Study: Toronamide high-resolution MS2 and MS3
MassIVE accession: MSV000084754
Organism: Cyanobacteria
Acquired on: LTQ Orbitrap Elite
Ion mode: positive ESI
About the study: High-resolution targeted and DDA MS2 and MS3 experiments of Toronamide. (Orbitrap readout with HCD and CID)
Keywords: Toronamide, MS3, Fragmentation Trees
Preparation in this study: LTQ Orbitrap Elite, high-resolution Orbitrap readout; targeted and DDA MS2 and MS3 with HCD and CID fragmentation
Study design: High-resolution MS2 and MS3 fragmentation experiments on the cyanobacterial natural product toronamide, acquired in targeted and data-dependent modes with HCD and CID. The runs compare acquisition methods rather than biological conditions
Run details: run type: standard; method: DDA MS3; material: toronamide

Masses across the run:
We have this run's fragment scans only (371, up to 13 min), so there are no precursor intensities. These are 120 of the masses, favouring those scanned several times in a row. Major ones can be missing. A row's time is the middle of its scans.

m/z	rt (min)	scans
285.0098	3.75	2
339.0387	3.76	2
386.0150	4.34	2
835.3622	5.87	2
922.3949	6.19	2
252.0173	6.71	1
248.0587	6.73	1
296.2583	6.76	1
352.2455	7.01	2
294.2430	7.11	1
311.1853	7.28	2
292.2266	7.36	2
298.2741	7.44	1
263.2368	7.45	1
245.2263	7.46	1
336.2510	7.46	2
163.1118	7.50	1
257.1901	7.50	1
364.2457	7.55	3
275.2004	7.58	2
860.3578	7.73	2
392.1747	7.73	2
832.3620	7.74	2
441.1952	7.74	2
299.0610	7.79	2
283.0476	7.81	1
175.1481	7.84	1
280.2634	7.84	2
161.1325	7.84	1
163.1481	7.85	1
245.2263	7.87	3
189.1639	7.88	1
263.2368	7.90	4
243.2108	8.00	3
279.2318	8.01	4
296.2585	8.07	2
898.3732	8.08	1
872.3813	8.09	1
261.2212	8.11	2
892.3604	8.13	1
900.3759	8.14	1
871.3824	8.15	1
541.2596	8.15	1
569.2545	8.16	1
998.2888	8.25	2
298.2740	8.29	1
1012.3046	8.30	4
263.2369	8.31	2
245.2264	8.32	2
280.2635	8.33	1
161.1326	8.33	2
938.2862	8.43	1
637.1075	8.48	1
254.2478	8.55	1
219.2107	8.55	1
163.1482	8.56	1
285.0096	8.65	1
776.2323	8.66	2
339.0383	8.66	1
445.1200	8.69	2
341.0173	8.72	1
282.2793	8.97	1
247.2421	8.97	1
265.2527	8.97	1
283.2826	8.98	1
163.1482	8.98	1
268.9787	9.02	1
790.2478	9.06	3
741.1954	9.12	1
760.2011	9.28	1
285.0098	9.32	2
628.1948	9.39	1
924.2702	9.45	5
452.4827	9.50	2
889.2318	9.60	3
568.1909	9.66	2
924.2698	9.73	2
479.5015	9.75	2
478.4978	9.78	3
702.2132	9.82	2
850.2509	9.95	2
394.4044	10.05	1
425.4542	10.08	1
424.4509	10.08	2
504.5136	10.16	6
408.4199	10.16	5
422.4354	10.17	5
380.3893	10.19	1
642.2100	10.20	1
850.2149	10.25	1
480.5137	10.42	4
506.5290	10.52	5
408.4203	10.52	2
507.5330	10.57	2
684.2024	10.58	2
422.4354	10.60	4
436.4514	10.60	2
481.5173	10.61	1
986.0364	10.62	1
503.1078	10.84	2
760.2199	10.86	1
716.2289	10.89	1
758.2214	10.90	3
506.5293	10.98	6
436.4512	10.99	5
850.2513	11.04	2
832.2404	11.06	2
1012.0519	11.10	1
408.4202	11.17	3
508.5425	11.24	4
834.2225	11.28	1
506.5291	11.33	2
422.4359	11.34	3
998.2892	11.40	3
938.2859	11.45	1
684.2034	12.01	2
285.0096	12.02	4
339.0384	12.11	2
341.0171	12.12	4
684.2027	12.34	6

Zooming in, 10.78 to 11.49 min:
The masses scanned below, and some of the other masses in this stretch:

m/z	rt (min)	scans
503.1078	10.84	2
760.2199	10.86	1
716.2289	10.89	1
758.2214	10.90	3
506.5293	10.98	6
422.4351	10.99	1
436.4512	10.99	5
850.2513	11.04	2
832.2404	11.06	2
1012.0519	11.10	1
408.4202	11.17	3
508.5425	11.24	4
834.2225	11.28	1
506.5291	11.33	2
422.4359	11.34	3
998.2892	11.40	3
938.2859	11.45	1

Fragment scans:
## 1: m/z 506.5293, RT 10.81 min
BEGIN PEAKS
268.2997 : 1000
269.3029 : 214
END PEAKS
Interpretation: [M+H]+ of C34H67NO; a weak lead is N-[(Z)-octadec-9-enyl]hexadecanamide, CCCCCCCCC=CCCCCCCCCNC(=O)CCCCCCCCCCCCCCC or something close to it. (p = 0.61).
Peaks: 268.2997 C18H38N+

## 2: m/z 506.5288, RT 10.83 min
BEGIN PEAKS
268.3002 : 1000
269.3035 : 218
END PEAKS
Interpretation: [M+H]+ of C34H67NO; a weak lead is N-[(Z)-octadec-9-enyl]hexadecanamide, CCCCCCCCC=CCCCCCCCCNC(=O)CCCCCCCCCCCCCCC or something close to it. (p = 0.61).
Peaks: 268.3002 C18H38N+

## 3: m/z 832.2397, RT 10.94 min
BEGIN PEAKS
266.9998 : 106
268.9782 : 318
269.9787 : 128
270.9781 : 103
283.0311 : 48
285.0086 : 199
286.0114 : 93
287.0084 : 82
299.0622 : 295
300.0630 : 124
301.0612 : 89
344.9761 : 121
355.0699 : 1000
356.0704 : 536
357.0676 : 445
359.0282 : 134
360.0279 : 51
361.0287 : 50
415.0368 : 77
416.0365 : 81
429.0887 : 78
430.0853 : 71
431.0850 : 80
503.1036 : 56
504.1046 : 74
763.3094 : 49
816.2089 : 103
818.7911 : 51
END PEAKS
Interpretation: Likely siloxane background ion. (p = 0.95)

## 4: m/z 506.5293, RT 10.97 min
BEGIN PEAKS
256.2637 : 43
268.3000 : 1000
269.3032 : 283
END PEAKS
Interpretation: [M+H]+ of C34H67NO; a weak lead is N-[(Z)-octadec-9-enyl]hexadecanamide, CCCCCCCCC=CCCCCCCCCNC(=O)CCCCCCCCCCCCCCC or something close to it. (p = 0.61).
Peaks: 256.2637 C16H34NO+; 268.3000 C18H38N+

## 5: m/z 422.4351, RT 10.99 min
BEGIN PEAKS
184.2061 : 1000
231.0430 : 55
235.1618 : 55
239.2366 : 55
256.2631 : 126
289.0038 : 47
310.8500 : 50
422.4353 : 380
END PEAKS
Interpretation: Ion formula C28H56NO+; adduct and structure open. (p = 0.98).
Peaks: 184.2061 C12H26N+; 239.2366 C16H31O+ loss of C12H25N; 256.2631 C16H34NO+ loss of C12H22; 422.4353 precursor

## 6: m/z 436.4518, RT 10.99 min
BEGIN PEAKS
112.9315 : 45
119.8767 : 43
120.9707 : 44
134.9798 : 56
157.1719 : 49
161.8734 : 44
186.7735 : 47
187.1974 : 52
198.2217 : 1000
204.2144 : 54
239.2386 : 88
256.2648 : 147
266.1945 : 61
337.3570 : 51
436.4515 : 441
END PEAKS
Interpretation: Candidate ion formulas, none certain: C29H58NO+ 0.14.

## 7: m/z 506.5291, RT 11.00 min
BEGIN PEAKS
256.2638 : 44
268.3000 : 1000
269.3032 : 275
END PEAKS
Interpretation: [M+H]+ of C34H67NO; a weak lead is N-[(Z)-octadec-9-enyl]hexadecanamide, CCCCCCCCC=CCCCCCCCCNC(=O)CCCCCCCCCCCCCCC or something close to it. (p = 0.61).
Peaks: 256.2638 C16H34NO+; 268.3000 C18H38N+

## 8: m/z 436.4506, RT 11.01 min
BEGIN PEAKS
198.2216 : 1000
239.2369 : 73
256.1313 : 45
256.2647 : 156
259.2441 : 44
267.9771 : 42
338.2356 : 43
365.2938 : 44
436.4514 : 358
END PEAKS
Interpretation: Candidate ion formulas, none certain: C29H58NO+ 0.64. If right, neutral C29H57NO, [M+H]+. Assuming C29H58NO+: fragment formulas: 239.2369 C16H31O+, 198.2216 C13H28N+.

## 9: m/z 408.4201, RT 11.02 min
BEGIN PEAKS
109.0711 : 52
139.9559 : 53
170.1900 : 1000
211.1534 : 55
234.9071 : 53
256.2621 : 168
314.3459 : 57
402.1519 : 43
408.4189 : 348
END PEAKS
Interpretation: Best ion formula, uncertain: C27H54NO+. (p = 0.88).
Peaks: 170.1900 C11H24N+; 408.4189 precursor

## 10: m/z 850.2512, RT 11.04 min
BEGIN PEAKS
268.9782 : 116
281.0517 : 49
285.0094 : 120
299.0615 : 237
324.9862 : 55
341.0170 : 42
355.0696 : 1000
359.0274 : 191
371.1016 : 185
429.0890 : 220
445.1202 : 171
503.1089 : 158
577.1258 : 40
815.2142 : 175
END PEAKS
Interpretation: Likely siloxane background ion. (p = 0.95)

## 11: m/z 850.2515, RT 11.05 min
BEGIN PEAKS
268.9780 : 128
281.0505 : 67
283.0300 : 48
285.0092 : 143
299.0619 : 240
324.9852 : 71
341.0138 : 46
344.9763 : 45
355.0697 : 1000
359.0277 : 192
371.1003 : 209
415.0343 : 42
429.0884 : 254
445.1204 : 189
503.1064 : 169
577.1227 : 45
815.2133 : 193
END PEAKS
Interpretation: Likely siloxane background ion. (p = 0.95)

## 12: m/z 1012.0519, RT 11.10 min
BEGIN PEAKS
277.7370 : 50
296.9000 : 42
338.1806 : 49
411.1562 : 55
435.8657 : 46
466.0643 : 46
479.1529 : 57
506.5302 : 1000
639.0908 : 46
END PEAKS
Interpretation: Best ion formula, uncertain: C68H135N2O2+. Another ion of the same compound would help confirm this. (p = 0.73).
Peaks: 506.5302 C34H68NO+

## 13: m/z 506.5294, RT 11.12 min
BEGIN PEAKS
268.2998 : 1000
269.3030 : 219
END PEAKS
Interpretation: [M+H]+ of C34H67NO; a weak lead is N-[(Z)-octadec-9-enyl]hexadecanamide, CCCCCCCCC=CCCCCCCCCNC(=O)CCCCCCCCCCCCCCC or something close to it. (p = 0.61).
Peaks: 268.2998 C18H38N+

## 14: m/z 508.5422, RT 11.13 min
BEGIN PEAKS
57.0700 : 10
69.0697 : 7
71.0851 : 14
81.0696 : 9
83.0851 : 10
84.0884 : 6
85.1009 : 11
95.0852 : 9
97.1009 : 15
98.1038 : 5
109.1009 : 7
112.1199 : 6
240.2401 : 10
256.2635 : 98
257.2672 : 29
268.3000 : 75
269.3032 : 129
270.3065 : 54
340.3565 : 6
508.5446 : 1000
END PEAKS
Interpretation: Small ions: 109.1009 C8H13+, 97.1009 C7H13+, 95.0852 C7H11+, 85.1009 C6H13+, 83.0851 C6H11+, 81.0696 C6H9+, 71.0851 C5H11+, 69.0697 C5H9+, 57.0700 C4H9+.

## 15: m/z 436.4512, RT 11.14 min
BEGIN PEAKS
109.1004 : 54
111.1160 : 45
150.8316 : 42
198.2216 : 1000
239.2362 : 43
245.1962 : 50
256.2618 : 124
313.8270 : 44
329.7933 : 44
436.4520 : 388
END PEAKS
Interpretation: Best ion formula, uncertain: C29H58NO+. (p = 0.73).
Peaks: 109.1004 C8H13+; 111.1160 C8H15+; 198.2216 C13H28N+; 239.2362 C16H31O+ loss of C13H27N; 436.4520 precursor

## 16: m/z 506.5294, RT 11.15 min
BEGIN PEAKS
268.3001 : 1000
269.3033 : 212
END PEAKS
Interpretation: [M+H]+ of C34H67NO; a weak lead is N-[(Z)-octadec-9-enyl]hexadecanamide, CCCCCCCCC=CCCCCCCCCNC(=O)CCCCCCCCCCCCCCC or something close to it. (p = 0.61).
Peaks: 268.3001 C18H38N+

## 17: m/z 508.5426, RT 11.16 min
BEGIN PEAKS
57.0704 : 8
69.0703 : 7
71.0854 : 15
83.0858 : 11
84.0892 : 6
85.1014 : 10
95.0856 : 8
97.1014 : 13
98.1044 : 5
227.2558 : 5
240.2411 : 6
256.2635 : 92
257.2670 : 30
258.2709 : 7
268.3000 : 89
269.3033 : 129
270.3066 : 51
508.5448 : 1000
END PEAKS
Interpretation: Small ions: 97.1014 C7H13+, 95.0856 C7H11+, 85.1014 C6H13+, 83.0858 C6H11+, 71.0854 C5H11+, 69.0703 C5H9+.

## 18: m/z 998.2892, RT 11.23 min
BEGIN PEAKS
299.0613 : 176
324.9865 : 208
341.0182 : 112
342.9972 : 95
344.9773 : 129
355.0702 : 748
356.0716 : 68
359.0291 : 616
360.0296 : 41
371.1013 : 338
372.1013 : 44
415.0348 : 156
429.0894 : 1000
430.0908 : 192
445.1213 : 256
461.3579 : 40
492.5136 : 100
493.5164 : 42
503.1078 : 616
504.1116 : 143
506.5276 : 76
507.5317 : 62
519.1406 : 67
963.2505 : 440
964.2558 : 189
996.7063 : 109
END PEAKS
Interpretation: Likely siloxane background ion. (p = 0.95)

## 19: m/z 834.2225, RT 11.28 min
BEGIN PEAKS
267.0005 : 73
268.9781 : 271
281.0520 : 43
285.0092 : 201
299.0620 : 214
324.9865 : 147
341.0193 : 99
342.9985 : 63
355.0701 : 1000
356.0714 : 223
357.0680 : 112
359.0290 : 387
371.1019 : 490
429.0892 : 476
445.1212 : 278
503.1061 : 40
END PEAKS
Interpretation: Likely siloxane background ion. (p = 0.95)

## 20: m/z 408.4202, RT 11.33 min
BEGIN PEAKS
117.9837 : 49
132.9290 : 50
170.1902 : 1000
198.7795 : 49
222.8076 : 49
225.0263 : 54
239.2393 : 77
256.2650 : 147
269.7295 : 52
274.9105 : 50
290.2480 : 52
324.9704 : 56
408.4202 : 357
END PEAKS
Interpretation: Candidate ion formulas, none certain: C27H54NO+ 0.10. Small ions: 170.1902 C11H24N+.

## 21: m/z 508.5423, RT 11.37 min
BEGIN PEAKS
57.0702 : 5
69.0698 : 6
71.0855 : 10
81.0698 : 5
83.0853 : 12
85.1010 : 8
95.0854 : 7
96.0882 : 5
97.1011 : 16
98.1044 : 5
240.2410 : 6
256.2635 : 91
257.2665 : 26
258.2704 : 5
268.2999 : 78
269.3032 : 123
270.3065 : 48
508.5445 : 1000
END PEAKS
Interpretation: Small ions: 97.1011 C7H13+, 95.0854 C7H11+, 85.1010 C6H13+, 83.0853 C6H11+, 71.0855 C5H11+, 69.0698 C5H9+.

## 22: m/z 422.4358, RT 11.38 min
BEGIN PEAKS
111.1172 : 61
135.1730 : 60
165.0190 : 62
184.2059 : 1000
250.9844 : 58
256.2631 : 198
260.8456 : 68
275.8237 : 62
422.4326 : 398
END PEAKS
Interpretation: Ion formula C28H56NO+; adduct and structure open. (p = 0.98).
Peaks: 111.1172 C8H15+; 184.2059 C12H26N+; 256.2631 C16H34NO+ loss of C12H22; 422.4326 precursor

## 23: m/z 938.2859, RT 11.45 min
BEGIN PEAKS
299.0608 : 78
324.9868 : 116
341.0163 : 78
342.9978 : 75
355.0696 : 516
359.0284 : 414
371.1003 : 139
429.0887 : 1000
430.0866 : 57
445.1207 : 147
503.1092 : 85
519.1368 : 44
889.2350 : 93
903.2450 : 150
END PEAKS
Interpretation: Likely siloxane background ion. (p = 0.95)

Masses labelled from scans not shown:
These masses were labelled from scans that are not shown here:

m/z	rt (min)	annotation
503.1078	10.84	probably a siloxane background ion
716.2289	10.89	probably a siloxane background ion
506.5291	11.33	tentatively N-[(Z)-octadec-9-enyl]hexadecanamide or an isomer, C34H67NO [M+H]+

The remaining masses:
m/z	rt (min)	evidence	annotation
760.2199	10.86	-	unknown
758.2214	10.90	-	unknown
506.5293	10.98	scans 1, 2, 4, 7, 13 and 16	tentatively N-[(Z)-octadec-9-enyl]hexadecanamide or an isomer, C34H67NO [M+H]+
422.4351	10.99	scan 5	C28H56NO+
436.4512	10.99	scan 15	tentatively C29H58NO+
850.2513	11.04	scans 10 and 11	probably a siloxane background ion
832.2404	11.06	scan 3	probably a siloxane background ion
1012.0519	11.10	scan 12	tentatively C68H135N2O2+
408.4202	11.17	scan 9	tentatively C27H54NO+
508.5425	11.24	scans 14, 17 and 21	unknown
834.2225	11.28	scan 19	probably a siloxane background ion
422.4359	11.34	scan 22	C28H56NO+
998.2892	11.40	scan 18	probably a siloxane background ion
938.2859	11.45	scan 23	probably a siloxane background ion